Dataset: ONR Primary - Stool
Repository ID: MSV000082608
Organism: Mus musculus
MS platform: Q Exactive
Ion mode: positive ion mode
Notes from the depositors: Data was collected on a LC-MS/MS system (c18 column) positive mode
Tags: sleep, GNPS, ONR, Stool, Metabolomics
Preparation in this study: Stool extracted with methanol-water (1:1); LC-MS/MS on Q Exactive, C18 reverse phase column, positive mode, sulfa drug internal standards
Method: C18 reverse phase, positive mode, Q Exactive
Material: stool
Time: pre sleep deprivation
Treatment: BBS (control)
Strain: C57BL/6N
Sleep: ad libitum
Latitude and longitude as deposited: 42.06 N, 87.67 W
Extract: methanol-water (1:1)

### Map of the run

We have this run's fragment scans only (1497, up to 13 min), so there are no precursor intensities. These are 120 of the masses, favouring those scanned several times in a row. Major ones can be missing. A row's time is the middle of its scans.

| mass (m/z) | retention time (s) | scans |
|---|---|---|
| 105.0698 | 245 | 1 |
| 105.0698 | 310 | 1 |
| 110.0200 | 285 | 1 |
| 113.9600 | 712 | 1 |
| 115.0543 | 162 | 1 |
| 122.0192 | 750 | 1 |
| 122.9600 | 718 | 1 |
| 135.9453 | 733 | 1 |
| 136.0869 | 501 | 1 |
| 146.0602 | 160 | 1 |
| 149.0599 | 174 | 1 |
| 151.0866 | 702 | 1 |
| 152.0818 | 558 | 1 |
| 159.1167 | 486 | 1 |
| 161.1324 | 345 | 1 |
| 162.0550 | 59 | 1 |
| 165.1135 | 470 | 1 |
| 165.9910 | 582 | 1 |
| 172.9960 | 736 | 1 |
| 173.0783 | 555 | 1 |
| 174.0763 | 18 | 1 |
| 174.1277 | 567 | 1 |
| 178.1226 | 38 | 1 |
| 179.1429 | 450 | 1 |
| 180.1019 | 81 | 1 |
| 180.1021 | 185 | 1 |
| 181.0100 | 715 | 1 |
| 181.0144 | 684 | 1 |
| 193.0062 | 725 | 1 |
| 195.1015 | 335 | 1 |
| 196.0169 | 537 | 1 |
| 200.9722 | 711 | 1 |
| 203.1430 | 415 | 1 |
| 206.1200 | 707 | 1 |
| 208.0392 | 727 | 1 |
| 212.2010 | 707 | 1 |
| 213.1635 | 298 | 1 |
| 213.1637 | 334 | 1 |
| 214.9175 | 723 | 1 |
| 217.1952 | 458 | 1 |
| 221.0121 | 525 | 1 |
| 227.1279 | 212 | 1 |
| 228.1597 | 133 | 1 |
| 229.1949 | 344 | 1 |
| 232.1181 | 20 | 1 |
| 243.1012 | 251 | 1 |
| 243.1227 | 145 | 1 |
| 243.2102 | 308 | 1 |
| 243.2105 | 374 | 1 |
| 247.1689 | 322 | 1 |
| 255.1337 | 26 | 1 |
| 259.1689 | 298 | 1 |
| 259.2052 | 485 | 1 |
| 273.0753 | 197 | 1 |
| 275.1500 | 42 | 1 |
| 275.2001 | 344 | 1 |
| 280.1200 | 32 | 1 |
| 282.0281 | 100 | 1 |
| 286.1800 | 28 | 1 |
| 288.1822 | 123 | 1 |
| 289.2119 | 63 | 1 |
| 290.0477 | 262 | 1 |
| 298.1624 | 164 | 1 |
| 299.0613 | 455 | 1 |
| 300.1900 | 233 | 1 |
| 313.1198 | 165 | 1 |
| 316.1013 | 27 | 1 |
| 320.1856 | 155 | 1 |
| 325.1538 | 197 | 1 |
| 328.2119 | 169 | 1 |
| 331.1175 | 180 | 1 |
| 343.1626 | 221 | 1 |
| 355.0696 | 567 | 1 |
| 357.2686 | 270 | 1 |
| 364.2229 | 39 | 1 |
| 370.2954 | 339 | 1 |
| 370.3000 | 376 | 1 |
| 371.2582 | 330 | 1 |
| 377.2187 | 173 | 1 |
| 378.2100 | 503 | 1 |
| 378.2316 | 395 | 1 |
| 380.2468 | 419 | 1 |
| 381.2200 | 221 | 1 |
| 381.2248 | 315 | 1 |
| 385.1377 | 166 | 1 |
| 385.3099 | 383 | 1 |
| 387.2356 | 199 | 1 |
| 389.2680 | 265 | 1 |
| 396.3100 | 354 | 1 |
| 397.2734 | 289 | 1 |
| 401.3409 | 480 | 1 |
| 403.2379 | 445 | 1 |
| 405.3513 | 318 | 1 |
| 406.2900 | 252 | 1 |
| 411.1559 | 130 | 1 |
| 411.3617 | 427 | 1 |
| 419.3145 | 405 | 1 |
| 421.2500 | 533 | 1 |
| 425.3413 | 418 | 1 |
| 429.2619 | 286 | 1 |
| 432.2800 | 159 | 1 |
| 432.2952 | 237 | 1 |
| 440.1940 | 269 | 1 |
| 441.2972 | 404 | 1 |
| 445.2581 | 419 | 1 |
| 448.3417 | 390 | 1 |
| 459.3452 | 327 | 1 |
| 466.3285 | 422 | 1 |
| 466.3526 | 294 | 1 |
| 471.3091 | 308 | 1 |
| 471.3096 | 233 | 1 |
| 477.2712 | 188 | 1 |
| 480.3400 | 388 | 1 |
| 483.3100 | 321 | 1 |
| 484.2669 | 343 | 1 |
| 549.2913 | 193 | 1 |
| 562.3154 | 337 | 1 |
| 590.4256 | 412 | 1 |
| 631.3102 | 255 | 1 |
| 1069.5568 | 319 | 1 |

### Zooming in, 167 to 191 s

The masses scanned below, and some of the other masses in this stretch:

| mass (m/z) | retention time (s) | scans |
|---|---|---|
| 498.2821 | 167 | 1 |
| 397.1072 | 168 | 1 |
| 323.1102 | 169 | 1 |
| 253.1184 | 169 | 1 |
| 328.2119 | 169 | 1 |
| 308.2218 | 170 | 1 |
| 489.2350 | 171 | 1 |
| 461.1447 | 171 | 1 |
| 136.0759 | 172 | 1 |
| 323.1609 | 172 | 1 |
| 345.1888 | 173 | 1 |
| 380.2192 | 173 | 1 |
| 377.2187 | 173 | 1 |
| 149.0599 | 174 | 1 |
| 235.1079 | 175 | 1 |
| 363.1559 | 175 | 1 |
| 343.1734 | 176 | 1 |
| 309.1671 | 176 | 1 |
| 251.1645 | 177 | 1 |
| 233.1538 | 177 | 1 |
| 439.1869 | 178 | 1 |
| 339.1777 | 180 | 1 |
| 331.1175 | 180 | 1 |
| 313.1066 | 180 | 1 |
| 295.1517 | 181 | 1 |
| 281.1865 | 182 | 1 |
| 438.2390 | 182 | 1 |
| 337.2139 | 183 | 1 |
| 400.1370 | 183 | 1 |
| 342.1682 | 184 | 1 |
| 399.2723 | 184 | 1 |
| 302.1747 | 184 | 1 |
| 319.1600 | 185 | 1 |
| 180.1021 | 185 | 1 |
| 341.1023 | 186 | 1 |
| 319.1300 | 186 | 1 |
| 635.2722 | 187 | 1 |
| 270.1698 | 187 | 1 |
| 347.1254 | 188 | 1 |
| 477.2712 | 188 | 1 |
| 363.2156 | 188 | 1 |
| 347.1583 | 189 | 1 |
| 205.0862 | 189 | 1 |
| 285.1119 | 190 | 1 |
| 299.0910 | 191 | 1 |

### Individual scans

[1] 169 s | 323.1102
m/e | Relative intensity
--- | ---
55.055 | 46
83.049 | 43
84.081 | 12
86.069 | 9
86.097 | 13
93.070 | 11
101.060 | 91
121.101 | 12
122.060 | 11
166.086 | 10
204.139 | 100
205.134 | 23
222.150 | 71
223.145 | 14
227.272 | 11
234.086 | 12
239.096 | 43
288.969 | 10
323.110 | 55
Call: Low-mass fragments fit 121.101 C9H13+, 101.060 C5H9O2+, 93.070 C7H9+, 86.097 C5H12N+, 84.081 C5H10N+, 83.049 C5H7O+, 55.055 C4H7+. No confident formula. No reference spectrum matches.

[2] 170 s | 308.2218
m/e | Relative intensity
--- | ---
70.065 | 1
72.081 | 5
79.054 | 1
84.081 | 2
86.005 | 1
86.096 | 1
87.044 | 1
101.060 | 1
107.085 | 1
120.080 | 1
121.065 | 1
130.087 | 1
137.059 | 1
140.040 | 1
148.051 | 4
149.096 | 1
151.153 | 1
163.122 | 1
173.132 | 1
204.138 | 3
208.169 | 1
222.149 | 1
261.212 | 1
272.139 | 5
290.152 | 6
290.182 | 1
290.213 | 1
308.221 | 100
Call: Ion formula C18H30NO3+; adduct and structure open. This scan alone may not settle the call.
Peak assignments: 70.065 = C4H8N+ | 72.081 = C4H10N+ | 79.054 = C6H7+ | 84.081 = C5H10N+ | 86.096 = C5H12N+ | 87.044 = C4H7O2+ | 101.060 = C5H9O2+ | 107.085 = C8H11+ | 120.080 = C8H10N+ | 121.065 = C8H9O+ | 130.087 = C6H12NO2+ | 137.059 = C8H9O2+ | 149.096 = C10H13O+ | 173.132 = C13H17+ | 204.138 = C13H18NO+ | 208.169 = C13H22NO+ | 222.149 = C13H20NO2+ loss of C5H10O | 308.221 = C18H30NO3+ (precursor)
Chance of each structure for C18H31NO4 [M+H-H2O]+: Bisoprolol, CC(C)NCC(O)COc1ccc(COCCOC(C)C)cc1 (0.21) | not listed (0.79)

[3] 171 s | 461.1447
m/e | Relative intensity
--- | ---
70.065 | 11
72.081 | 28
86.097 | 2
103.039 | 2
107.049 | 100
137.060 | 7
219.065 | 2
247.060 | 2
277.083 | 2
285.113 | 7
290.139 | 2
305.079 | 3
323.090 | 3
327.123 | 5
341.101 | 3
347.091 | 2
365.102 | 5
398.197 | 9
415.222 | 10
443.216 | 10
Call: Low-mass fragments fit 107.049 C7H7O+, 72.081 C4H10N+, 70.065 C4H8N+. Candidate ion formulas, none certain: C24H21N4O6+ 0.11. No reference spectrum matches.

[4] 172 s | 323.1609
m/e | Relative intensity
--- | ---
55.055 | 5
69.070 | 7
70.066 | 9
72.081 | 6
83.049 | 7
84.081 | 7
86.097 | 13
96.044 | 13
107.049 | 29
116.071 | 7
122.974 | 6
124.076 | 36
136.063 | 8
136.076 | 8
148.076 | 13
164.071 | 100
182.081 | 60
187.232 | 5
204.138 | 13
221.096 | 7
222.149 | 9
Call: Low-mass fragments fit 136.076 C8H10NO+, 124.076 C7H10NO+, 116.071 C5H10NO2+, 107.049 C7H7O+, 96.044 C5H6NO+, 86.097 C5H12N+, 84.081 C5H10N+, 83.049 C5H7O+, 72.081 C4H10N+, 70.066 C4H8N+, 69.070 C5H9+. Candidate ion formulas, none certain: C16H23N2O5+ 0.14. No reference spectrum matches.

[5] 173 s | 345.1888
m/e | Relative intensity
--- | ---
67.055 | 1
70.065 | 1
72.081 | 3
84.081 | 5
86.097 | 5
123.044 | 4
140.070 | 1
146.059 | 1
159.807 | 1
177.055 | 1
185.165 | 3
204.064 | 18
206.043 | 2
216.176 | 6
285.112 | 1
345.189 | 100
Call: Low-mass fragments fit 123.044 C7H7O2+, 86.097 C5H12N+, 84.081 C5H10N+, 72.081 C4H10N+, 70.065 C4H8N+. No confident formula. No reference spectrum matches.

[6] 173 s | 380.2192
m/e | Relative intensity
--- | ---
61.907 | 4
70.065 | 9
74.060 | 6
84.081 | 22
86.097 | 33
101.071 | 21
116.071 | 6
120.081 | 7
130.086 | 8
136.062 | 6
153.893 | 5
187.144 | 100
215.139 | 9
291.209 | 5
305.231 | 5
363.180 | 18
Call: [M+H]+ of C19H29N3O5; a weak lead is Thr-Ile-Phe, CCC(C)C(NC(=O)C(N)C(C)O)C(=O)NC(Cc1ccccc1)C(=O)O or something close to it. Class: Polypeptides.
Peak assignments: 70.065 = C4H8N+ | 74.060 = C3H8NO+ | 84.081 = C5H10N+ | 86.097 = C5H12N+ | 101.071 = C4H9N2O+ | 116.071 = C5H10NO2+ | 120.081 = C8H10N+ | 130.086 = C6H12NO2+ | 187.144 = C9H19N2O2+ | 215.139 = C10H19N2O3+
Chance of each structure for C19H29N3O5 [M+H]+: Thr-Ile-Phe, CCC(C)C(NC(=O)C(N)C(C)O)C(=O)NC(Cc1ccccc1)C(=O)O (0.44) | Thr-Leu-Phe, CC(C)CC(NC(=O)C(N)C(C)O)C(=O)NC(Cc1ccccc1)C(=O)O (0.07) | not listed (0.49)

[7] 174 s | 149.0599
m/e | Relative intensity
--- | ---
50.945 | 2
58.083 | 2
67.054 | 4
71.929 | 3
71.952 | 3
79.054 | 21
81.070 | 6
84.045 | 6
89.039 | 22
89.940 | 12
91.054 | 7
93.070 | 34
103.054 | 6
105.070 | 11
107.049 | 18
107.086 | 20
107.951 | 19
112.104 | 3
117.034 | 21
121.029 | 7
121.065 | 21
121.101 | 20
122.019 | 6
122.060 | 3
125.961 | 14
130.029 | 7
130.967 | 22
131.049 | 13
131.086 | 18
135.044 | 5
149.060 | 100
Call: Best ion formula, uncertain: C9H9O2+.
Peak assignments: 67.054 = C5H7+ loss of C4H2O2 | 79.054 = C6H7+ loss of C3H2O2 | 89.039 = C7H5+ loss of C2H4O2 | 91.054 = C7H7+ loss of C2H2O2 | 93.070 = C7H9+ loss of C2O2 | 103.054 = C8H7+ loss of CH2O2 | 105.070 = C8H9+ loss of CO2 | 107.049 = C7H7O+ loss of C2H2O | 117.034 = C8H5O+ loss of CH4O | 121.029 = C7H5O2+ loss of C2H4 | 121.065 = C8H9O+ loss of CO | 131.049 = C9H7O+ loss of H2O | 135.044 = C8H7O2+ loss of CH2 | 149.060 = C9H9O2+ (precursor)

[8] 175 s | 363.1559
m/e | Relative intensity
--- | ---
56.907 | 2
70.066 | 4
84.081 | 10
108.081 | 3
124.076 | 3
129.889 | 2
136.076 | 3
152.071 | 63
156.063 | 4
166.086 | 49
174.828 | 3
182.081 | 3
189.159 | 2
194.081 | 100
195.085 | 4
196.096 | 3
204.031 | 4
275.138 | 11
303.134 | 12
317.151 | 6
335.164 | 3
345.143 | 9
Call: Best ion formula, uncertain: C18H23N2O6+.
Peak assignments: 84.081 = C5H10N+ | 152.071 = C8H10NO2+ | 166.086 = C9H12NO2+ | 194.081 = C10H12NO3+ | 275.138 = C15H19N2O3+ loss of C3H4O3 | 303.134 = C16H19N2O4+ loss of C2H4O2 | 317.151 = C17H21N2O4+ loss of CH2O2

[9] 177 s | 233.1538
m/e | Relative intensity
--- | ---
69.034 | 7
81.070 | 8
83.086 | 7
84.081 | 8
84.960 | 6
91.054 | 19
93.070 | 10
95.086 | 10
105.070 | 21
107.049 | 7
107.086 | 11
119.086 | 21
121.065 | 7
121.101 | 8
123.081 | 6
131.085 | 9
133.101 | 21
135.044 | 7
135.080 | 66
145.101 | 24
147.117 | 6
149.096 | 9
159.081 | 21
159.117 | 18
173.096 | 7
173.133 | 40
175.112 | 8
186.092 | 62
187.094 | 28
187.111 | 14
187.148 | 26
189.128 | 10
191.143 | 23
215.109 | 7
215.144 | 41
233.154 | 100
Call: Mass differences fit H2O to 215.144, C2H2O to 191.143, CH2O2 to 187.148, C2H4O2 to 173.133. Low-mass fragments fit 173.133 C13H17+, 159.117 C12H15+, 149.096 C10H13O+, 147.117 C11H15+, 145.101 C11H13+, 135.080 C9H11O+, 133.101 C10H13+, 131.085 C10H11+, 123.081 C8H11O+, 121.101 C9H13+, 121.065 C8H9O+, 119.086 C9H11+, 107.086 C8H11+, 107.049 C7H7O+, 105.070 C8H9+, 95.086 C7H11+, 93.070 C7H9+, 91.054 C7H7+, 84.081 C5H10N+, 83.086 C6H11+, 81.070 C6H9+, 69.034 C4H5O+. No confident formula. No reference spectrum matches.

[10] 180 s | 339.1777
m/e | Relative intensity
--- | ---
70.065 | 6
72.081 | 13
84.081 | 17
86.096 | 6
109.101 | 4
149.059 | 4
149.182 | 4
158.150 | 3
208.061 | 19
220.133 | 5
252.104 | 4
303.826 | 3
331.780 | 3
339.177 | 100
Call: Low-mass fragments fit 109.101 C8H13+, 86.096 C5H12N+, 84.081 C5H10N+, 72.081 C4H10N+, 70.065 C4H8N+. No confident formula. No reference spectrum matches.

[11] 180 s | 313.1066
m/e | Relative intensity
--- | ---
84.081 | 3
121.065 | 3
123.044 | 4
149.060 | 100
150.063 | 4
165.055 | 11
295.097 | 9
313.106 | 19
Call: C18H17O5+; most likely C18H16O5 as [M+H]+. No structure assigned.
Peak assignments: 149.060 = C9H9O2+ | 165.055 = C9H9O3+ | 295.097 = C18H15O4+ loss of H2O | 313.106 = C18H17O5+ (precursor)

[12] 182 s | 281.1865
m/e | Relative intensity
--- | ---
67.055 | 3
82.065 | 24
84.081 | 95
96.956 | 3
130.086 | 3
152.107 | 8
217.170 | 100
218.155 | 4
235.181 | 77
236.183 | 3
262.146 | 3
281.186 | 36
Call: Best ion formula, uncertain: C15H25N2O3+.
Peak assignments: 82.065 = C5H8N+ | 84.081 = C5H10N+ | 152.107 = C9H14NO+ | 217.170 = C14H21N2+ loss of CH2O2 + H2O | 235.181 = C14H23N2O+ loss of CH2O2 | 281.186 = C15H25N2O3+ (precursor)

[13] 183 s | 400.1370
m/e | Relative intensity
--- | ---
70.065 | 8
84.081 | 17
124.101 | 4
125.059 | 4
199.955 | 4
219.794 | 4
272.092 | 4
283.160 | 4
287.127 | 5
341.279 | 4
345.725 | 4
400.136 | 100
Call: Low-mass fragments fit 84.081 C5H10N+, 70.065 C4H8N+. No confident formula. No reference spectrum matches.

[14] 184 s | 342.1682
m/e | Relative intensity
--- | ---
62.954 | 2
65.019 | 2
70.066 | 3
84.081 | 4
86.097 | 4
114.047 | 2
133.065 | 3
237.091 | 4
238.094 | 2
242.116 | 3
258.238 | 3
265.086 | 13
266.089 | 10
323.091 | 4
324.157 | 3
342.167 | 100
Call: Best ion formula, uncertain: C18H25NNaO4+. This scan alone may not settle the call.

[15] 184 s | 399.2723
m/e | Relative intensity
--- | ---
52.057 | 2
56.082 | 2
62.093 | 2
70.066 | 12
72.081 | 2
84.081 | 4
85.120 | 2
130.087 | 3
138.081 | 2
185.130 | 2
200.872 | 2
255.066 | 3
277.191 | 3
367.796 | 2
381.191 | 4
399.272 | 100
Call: Low-mass fragments fit 130.087 C6H12NO2+, 84.081 C5H10N+, 72.081 C4H10N+, 70.066 C4H8N+. No confident formula. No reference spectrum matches.

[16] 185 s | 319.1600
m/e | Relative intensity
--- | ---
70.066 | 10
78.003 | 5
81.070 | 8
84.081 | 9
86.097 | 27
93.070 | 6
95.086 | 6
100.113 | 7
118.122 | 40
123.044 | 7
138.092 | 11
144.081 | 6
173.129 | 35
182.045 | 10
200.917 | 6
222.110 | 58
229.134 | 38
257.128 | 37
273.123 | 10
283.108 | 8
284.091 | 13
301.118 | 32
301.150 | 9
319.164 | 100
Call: Mass differences fit H2O to 301.150. Candidate ion formulas, none certain: C18H21F2N2O+ 0.88. If right, neutral C18H20F2N2O, [M+H]+. Under C18H21F2N2O+: fragments: 301.150 C18H19F2N2+, 229.134 C14H17N2O+, 222.110 C13H14F2N+, 144.081 C10H10N+, 138.092 C8H12NO+, 118.122 C6H16NO+, 100.113 C6H14N+, 95.086 C7H11+, 93.070 C7H9+, 86.097 C5H12N+, 84.081 C5H10N+, 81.070 C6H9+, 70.066 C4H8N+. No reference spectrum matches.

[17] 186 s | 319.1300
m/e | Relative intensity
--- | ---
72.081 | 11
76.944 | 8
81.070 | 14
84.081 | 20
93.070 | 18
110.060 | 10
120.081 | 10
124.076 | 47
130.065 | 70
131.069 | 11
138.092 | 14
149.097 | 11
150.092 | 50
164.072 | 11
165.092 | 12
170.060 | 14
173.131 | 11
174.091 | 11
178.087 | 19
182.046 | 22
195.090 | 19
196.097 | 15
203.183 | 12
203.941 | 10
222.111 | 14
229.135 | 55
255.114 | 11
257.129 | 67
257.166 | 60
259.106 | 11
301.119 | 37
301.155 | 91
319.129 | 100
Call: Mass differences fit H2O to 301.119, CH2O2 + H2O to 255.114. Low-mass fragments fit 150.092 C9H12NO+, 149.097 C10H13O+, 138.092 C8H12NO+, 130.065 C9H8N+, 124.076 C7H10NO+, 120.081 C8H10N+, 110.060 C6H8NO+, 93.070 C7H9+, 84.081 C5H10N+, 81.070 C6H9+, 72.081 C4H10N+. No confident formula. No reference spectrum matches.

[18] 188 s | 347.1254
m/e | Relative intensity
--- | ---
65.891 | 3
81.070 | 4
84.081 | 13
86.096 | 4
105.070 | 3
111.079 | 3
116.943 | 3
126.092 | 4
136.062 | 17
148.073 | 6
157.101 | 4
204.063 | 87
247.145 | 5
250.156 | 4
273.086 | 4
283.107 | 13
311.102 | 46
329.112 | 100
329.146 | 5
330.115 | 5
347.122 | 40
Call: Best ion formula, uncertain: C17H19N2O6+.
Peak assignments: 84.081 = C5H10N+ | 247.145 = C14H19N2O2+ loss of C3O4 | 283.107 = C16H15N2O3+ loss of CH2O2 + H2O | 311.102 = C17H15N2O4+ loss of 2 H2O | 329.112 = C17H17N2O5+ loss of H2O | 347.122 = C17H19N2O6+ (precursor)

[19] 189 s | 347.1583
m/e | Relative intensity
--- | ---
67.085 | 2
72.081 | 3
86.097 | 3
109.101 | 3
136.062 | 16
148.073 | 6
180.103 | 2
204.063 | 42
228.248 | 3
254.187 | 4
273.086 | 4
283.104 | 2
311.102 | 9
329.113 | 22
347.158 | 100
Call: Low-mass fragments fit 109.101 C8H13+, 86.097 C5H12N+, 72.081 C4H10N+. No confident formula. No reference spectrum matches.

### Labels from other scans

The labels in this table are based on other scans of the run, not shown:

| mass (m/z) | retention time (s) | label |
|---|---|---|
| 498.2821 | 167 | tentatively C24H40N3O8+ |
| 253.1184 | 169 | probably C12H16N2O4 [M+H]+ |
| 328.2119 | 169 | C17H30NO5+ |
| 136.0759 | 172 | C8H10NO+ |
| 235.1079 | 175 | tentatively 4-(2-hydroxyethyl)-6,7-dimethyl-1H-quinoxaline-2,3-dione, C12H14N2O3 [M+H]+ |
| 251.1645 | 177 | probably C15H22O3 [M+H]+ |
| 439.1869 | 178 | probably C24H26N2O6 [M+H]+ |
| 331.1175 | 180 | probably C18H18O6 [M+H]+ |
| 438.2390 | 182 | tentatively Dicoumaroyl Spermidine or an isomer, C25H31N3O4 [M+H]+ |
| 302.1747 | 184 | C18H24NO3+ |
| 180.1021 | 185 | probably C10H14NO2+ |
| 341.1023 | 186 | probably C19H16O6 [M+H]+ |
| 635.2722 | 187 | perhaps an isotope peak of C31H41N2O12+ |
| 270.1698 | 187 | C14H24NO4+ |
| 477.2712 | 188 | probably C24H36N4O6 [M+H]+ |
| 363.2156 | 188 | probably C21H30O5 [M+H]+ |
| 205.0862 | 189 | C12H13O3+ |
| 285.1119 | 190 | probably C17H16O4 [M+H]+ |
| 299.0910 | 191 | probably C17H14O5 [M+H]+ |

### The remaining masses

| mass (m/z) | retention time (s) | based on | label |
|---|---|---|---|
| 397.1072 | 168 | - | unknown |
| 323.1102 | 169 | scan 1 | unknown |
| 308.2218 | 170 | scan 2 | probably C18H30NO3+ |
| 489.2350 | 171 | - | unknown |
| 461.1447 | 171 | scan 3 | unknown |
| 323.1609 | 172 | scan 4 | unknown |
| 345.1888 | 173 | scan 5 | unknown |
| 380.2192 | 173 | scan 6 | tentatively Thr-Ile-Phe or an isomer, C19H29N3O5 [M+H]+ |
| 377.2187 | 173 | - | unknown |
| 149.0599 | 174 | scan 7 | tentatively C9H9O2+ |
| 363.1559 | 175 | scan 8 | tentatively C18H23N2O6+ |
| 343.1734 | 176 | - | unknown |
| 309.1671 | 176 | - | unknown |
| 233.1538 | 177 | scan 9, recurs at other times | unknown (perhaps background, or a peak's tail) |
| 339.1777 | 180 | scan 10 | unknown |
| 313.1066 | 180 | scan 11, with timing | probably [M+H-H2O]+ of the molecule that gives 331.1175 (C18H18O6) |
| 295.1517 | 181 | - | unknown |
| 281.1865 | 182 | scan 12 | tentatively C15H25N2O3+ |
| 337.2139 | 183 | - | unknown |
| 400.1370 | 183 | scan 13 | unknown |
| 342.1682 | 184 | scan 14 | tentatively C18H25NNaO4+ |
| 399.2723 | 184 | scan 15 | unknown |
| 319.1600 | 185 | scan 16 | unknown |
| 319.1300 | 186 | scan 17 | unknown |
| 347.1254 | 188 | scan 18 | tentatively C17H19N2O6+ |
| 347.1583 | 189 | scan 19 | unknown |

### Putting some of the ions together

- At 180 s, 2 masses probably come from one molecule, C18H18O6: 331.1175 [M+H]+ and 313.1066 [M+H-H2O]+.